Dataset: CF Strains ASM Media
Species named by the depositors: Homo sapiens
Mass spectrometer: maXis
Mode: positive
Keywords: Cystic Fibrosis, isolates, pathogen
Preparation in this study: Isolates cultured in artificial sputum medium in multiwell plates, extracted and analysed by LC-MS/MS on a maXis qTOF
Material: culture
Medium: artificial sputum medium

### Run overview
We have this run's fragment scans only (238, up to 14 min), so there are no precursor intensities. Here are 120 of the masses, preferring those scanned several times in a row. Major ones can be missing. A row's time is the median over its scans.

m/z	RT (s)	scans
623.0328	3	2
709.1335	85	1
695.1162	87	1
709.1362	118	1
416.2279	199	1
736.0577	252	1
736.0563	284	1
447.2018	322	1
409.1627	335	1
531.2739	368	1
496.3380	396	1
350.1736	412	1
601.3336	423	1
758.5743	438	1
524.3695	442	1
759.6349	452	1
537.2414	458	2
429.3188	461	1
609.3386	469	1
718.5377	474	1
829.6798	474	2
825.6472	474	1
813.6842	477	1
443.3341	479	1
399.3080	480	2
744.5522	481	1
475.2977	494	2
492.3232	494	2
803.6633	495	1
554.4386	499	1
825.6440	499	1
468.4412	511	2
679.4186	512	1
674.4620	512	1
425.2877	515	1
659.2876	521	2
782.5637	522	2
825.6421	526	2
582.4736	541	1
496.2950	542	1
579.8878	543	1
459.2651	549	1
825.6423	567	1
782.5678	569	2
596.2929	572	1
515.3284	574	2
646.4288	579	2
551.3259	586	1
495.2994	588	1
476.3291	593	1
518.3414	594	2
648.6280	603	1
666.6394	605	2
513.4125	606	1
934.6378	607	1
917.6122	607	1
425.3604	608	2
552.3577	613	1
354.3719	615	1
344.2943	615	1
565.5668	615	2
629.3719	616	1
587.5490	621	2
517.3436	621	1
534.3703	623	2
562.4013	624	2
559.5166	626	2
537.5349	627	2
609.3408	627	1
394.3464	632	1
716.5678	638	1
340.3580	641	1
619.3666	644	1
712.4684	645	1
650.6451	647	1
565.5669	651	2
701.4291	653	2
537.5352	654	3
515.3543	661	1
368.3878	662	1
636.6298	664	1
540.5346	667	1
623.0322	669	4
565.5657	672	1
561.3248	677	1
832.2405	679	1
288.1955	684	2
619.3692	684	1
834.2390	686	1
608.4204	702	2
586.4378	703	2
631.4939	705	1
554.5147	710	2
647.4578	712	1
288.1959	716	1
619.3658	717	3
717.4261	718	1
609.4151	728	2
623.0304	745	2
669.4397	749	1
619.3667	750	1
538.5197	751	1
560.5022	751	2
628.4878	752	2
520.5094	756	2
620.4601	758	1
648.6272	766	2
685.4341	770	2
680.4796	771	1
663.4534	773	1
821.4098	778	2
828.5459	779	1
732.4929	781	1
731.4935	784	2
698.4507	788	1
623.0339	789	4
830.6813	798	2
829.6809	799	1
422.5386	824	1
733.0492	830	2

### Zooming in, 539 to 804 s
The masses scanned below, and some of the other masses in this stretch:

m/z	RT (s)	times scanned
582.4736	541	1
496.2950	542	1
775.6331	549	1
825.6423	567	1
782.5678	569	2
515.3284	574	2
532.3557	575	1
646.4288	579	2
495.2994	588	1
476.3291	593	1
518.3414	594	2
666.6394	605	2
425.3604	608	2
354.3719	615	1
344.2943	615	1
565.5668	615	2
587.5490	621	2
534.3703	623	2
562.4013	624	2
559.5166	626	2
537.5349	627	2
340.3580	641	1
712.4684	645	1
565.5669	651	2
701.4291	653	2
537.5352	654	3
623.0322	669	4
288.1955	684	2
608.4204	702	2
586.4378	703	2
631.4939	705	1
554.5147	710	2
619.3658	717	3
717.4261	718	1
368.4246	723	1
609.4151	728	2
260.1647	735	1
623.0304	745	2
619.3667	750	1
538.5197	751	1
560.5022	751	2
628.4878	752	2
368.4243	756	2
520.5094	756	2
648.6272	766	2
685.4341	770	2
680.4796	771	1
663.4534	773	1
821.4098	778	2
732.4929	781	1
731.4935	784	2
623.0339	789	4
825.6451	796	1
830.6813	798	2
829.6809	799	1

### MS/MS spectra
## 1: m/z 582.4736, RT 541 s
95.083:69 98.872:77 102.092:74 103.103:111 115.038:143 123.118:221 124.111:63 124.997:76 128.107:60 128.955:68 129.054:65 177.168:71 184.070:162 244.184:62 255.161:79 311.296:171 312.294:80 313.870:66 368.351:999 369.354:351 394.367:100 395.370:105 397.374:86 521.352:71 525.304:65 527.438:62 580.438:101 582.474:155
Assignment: Best ion formula, uncertain: C34H64NO6+. Estimated probability 0.60.
Annotated peaks: 582.474 C34H64NO6+ (precursor) | 394.367 C25H48NO2+ | 368.351 C23H46NO2+ | 311.296 C20H39O2+ | 255.161 C14H23O4+ | 129.054 C6H9O3+ | 128.107 C7H14NO+ | 123.118 C9H15+ | 115.038 C5H7O3+ | 102.092 C5H12NO+

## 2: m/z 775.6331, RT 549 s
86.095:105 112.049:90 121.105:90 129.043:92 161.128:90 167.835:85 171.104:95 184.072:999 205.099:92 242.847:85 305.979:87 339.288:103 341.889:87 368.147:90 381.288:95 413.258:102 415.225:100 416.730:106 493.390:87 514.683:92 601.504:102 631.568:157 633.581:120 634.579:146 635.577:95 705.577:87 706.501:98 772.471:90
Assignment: Best ion formula, uncertain: C43H88N2O7P+.
Annotated peaks: 705.577 C40H82O7P+ (loss of C3H6N2) | 634.579 C40H76NO4+ | 339.288 C21H39O3+ | 184.072 C5H15NO4P+ | 161.128 C7H17N2O2+

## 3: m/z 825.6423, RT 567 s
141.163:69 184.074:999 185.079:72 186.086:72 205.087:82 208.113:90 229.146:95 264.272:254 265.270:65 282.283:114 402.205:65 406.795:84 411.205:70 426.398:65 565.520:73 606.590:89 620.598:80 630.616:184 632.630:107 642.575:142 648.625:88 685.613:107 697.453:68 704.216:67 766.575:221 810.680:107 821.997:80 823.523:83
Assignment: Best ion formula, uncertain: C47H90N2O7P+.
Annotated peaks: 766.575 C44H81NO7P+ (loss of C3H9N) | 620.598 C40H78NO3+ | 208.113 C15H14N+ | 184.074 C5H15NO4P+ | 141.163 C10H21+

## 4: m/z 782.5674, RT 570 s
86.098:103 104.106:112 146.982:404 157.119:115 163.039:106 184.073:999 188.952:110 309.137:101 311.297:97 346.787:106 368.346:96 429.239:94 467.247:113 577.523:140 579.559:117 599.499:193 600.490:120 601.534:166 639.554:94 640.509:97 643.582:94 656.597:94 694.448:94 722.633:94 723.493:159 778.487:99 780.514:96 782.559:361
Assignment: Ion C44H81NO8P+, likely [M+H]+ of C44H80NO8P; structure open. Estimated probability 0.90.
Annotated peaks: 723.493 C41H72O8P+ (loss of C3H9N) | 656.597 C43H78NO3+ | 640.509 C37H71NO5P+ | 184.073 C5H15NO4P+ | 163.039 C9H7O3+ | 104.106 C5H14NO+

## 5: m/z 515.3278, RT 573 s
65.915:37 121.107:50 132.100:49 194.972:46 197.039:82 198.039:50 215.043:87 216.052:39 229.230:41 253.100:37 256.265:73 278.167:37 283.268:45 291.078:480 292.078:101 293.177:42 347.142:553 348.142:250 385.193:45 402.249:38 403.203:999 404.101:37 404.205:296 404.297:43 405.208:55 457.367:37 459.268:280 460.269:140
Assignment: Ion C31H48O4P+, likely [M+H]+ of C31H47O4P; structure open. Estimated probability 0.86.
Annotated peaks: 459.268 C27H40O4P+ (loss of C4H8) | 403.203 C23H32O4P+ | 385.193 C23H30O3P+ | 347.142 C19H24O4P+ | 291.078 C15H16O4P+
Possible structures for C31H47O4P [M+H]+ (probability): CC(=O)CP(=O)(Oc1ccc(C(C)(C)C)cc1C(C)(C)C)Oc1ccc(C(C)(C)C)cc1C(C)(C)C (in silico), p=6% | CC(C)(C)c1cc2c(c(C(C)(C)C)c1)OP(=O)(O)Oc1c(cc(C(C)(C)C)cc1C(C)(C)C)CCC2, p=6% | something else, p=88%

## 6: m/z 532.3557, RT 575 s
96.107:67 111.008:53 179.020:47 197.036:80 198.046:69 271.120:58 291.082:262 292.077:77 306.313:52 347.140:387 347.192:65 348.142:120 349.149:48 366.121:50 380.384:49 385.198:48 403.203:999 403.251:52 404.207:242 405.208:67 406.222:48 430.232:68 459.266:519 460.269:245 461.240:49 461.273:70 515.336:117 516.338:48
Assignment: Comes out with scan 5, and together they fit one molecule, C31H47O4P, as [M+H]+ there and [M+NH4]+ here. That would make the ion C31H51NO4P+.
Annotated peaks: 459.266 C27H40O4P+ (loss of C4H11N) | 403.203 C23H32O4P+ | 347.140 C19H24O4P+ | 197.036 C9H10O3P+

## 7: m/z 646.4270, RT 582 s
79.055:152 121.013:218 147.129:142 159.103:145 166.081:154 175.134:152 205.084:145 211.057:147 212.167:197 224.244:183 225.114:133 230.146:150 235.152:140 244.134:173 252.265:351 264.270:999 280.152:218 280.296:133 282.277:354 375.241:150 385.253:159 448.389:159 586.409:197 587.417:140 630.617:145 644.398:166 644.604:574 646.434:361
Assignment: Precursor loses C2H4O2 to 586.409. By mass alone: 79.055 C6H7+. No formula scored well. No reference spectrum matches.

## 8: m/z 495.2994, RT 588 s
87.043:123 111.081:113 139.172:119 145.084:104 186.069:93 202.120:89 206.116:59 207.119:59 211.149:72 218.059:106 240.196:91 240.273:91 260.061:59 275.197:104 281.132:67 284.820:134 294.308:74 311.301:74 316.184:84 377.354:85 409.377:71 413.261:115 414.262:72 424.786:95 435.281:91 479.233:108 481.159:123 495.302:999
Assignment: Best ion formula, uncertain: C31H40N2NaO2+. Another ion of the same compound would help confirm this.

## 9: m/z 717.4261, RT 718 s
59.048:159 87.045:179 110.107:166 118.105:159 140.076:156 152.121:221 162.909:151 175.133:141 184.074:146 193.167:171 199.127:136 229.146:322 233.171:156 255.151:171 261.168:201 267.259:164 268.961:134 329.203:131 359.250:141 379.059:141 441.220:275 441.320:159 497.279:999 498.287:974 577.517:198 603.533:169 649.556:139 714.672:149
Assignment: By mass alone: 87.045 C4H7O2+, 59.048 C3H7O+. No formula scored well. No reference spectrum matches.

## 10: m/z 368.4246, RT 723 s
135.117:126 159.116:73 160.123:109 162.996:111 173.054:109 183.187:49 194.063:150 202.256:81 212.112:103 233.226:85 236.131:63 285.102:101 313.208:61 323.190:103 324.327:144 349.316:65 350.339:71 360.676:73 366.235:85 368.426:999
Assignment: Best ion formula, uncertain: C25H54N+. This scan alone may not settle the call.

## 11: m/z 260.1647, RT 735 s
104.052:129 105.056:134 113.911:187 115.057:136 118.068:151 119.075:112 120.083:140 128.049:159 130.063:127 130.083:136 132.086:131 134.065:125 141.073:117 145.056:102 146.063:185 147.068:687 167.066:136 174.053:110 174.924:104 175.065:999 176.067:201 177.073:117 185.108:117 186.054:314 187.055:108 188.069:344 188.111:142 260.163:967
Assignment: Ion formula C16H22NO2+; adduct and structure open. Some main peaks are unassigned, so the spectrum may be mixed.

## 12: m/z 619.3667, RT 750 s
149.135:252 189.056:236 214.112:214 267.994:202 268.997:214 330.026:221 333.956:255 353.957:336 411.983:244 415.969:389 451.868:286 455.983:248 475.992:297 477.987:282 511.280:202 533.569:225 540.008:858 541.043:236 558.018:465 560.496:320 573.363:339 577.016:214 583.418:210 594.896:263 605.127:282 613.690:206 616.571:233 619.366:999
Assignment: Precursor loses CH2O2 to 573.363. No formula scored well. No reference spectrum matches.

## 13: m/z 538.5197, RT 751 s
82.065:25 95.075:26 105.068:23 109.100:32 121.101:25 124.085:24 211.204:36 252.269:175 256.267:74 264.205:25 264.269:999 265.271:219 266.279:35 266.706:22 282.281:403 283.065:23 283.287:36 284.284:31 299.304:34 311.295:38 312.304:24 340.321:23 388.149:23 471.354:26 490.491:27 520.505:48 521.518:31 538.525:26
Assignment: ceramide; Cer 18:1;O2/16:0; C34H67NO3; [M+H]+.
Annotated peaks: 538.525 C34H68NO3+ (precursor) | 520.505 C34H66NO2+ (loss of H2O) | 282.281 C18H36NO+ | 264.269 C18H34N+ | 252.269 C17H34N+

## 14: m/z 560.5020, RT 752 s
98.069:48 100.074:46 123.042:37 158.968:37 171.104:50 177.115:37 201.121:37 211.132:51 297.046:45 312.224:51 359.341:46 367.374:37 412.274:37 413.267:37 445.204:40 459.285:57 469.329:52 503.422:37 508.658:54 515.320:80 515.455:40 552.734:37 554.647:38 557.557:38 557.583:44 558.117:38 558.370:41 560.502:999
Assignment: Comes out with scan 13, and together they fit one molecule, C34H67NO3, as [M+H]+ there and [M+Na]+ here. The ion is then C34H67NNaO3+.

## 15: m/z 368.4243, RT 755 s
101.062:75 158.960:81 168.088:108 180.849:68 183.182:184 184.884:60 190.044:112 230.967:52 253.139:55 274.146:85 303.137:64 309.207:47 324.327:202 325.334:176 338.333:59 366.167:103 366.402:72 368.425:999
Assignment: Best ion formula, uncertain: C25H54N+. This scan alone may not settle the call.

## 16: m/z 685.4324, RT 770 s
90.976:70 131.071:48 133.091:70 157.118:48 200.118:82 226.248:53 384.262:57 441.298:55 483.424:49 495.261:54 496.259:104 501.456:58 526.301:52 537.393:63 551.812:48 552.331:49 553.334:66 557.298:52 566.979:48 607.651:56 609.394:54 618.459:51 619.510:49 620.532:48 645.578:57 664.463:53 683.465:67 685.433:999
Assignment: Best ion formula, uncertain: C42H63NaO4P+. Another ion of the same compound would help confirm this.

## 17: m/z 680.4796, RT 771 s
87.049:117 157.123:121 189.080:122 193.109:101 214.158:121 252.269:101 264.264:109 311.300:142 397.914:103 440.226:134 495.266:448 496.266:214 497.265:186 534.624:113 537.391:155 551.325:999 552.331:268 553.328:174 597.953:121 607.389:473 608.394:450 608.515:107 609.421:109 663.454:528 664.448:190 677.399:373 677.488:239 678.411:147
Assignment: Best ion formula, uncertain: C42H67NO4P+.

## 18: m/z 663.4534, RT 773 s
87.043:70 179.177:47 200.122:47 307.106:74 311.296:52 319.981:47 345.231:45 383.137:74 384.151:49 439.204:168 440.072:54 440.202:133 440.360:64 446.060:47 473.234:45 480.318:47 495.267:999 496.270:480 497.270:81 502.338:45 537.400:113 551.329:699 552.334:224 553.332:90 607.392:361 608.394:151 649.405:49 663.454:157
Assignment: [M+H]+ of C42H63O4P, probably Tris(2,4-di-tert-butylphenyl)phosphate, CC(C)(C)c1ccc(OP(=O)(Oc2ccc(C(C)(C)C)cc2C(C)(C)C)Oc2ccc(C(C)(C)C)cc2C(C)(C)C)c(C(C)(C)C)c1. Estimated probability 0.80.
Annotated peaks: 663.454 C42H64O4P+ (precursor) | 607.392 C38H56O4P+ (loss of C4H8) | 551.329 C34H48O4P+ | 495.267 C30H40O4P+ | 439.204 C26H32O4P+
Possible structures for C42H63O4P [M+H]+ (probability): Tris(2,4-di-tert-butylphenyl)phosphate, CC(C)(C)c1ccc(OP(=O)(Oc2ccc(C(C)(C)C)cc2C(C)(C)C)Oc2ccc(C(C)(C)C)cc2C(C)(C)C)c(C(C)(C)C)c1, p=80% | something else, p=20%

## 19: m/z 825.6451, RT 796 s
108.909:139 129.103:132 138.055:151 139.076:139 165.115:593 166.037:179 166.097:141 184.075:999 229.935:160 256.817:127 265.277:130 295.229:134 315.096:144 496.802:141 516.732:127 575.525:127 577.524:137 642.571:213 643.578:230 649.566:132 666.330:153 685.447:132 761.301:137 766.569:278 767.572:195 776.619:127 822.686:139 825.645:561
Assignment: Best ion formula, uncertain: C45H91N2NaO7P+. Another ion of the same compound would help confirm this. Estimated probability 0.75.
Annotated peaks: 825.645 C45H91N2NaO7P+ (precursor) | 767.572 C41H81N2NaO7P+ (loss of C4H10) | 766.569 C42H82NNaO7P+ (loss of C3H9N) | 139.076 C8H11O2+ | 138.055 C7H8NO2+ | 129.103 C6H13N2O+

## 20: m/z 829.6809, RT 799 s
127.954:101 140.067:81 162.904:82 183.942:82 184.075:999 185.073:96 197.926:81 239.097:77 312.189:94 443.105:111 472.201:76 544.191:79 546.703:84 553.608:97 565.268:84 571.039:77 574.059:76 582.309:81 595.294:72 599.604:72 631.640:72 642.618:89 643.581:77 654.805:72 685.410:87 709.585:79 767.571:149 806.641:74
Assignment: Best ion formula, uncertain: C47H94N2O7P+. Estimated probability 0.65.
Annotated peaks: 643.581 C39H80O4P+ | 642.618 C43H80NO2+ | 631.640 C43H83O2+ | 553.608 C36H77N2O+

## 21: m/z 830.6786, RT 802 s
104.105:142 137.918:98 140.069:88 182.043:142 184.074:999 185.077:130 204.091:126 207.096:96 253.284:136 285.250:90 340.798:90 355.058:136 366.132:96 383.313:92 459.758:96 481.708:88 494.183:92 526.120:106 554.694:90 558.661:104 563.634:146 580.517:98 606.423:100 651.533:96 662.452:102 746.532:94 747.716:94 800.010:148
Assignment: Best ion formula, uncertain: C47H94N2O7P+.

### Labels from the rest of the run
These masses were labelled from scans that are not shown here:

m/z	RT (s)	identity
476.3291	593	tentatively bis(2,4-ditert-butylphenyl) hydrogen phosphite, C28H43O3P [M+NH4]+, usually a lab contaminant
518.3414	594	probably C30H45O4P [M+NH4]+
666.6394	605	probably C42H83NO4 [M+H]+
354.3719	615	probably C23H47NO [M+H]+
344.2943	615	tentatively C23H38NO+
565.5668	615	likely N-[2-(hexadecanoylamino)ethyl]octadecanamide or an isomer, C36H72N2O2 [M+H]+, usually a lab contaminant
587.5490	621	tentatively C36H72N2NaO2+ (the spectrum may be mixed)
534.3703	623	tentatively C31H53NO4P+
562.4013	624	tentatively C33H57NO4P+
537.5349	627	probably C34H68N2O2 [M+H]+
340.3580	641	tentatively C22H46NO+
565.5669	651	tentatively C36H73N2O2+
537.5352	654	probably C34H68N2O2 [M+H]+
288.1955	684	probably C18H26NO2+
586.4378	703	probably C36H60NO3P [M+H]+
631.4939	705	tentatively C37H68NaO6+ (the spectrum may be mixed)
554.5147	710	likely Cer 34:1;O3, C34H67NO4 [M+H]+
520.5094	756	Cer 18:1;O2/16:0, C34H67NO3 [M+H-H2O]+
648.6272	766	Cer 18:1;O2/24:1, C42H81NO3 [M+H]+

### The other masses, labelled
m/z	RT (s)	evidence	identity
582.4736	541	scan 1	tentatively C34H64NO6+
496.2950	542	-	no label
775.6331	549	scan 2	tentatively C43H88N2O7P+
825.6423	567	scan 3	tentatively C47H90N2O7P+
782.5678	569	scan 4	probably C44H80NO8P [M+H]+
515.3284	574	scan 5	probably C31H47O4P [M+H]+
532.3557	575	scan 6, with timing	probably [M+NH4]+ of the molecule that gives 515.3284 (C31H47O4P)
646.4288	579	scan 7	no label
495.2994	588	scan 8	tentatively C31H40N2NaO2+
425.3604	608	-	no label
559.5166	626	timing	probably [M+Na]+ of the molecule that gives 537.5349 (C34H68N2O2)
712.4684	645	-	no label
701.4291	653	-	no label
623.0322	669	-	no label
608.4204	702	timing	probably [M+Na]+ of the molecule that gives 586.4378 (C36H60NO3P)
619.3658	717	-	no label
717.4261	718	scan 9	no label
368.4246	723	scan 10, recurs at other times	tentatively C25H54N+ (perhaps background, or a peak's tail)
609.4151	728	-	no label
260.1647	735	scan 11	probably C16H22NO2+ (the spectrum may be mixed)
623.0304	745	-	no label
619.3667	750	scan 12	no label
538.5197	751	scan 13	Cer 18:1;O2/16:0, C34H67NO3 [M+H]+
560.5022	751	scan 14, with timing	probably [M+Na]+ of the molecule that gives 538.5197 (Cer 18:1;O2/16:0)
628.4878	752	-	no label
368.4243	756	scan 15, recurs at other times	tentatively C25H54N+ (perhaps background, or a peak's tail)
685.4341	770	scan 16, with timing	probably [M+Na]+ of the molecule that gives 663.4534 (likely Tris(2,4-di-tert-butylphenyl)phosphate), usually a lab contaminant
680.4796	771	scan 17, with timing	probably [M+NH4]+ of the molecule that gives 663.4534 (likely Tris(2,4-di-tert-butylphenyl)phosphate), usually a lab contaminant
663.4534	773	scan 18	likely Tris(2,4-di-tert-butylphenyl)phosphate, C42H63O4P [M+H]+, usually a lab contaminant
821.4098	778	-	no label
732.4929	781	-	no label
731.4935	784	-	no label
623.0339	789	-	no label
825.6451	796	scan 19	tentatively C45H91N2NaO7P+
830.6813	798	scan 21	perhaps an isotope peak of C47H94N2O7P+
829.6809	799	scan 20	tentatively C47H94N2O7P+

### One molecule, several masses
- At 574 s, 2 masses probably come from one molecule, C31H47O4P: 515.3284 [M+H]+ and 532.3557 [M+NH4]+.
- At 627 s, 2 masses probably come from one molecule, C34H68N2O2: 537.5349 [M+H]+ and 559.5166 [M+Na]+.
- At 703 s, 2 masses probably come from one molecule, C36H60NO3P: 586.4378 [M+H]+ and 608.4204 [M+Na]+.
- At 751 s, 2 masses probably come from one molecule, Cer 18:1;O2/16:0 (C34H67NO3): 538.5197 [M+H]+ and 560.5022 [M+Na]+.
- At 773 s, 3 masses probably come from one molecule, likely Tris(2,4-di-tert-butylphenyl)phosphate (C42H63O4P), usually a lab contaminant: 663.4534 [M+H]+, 685.4341 [M+Na]+ and 680.4796 [M+NH4]+.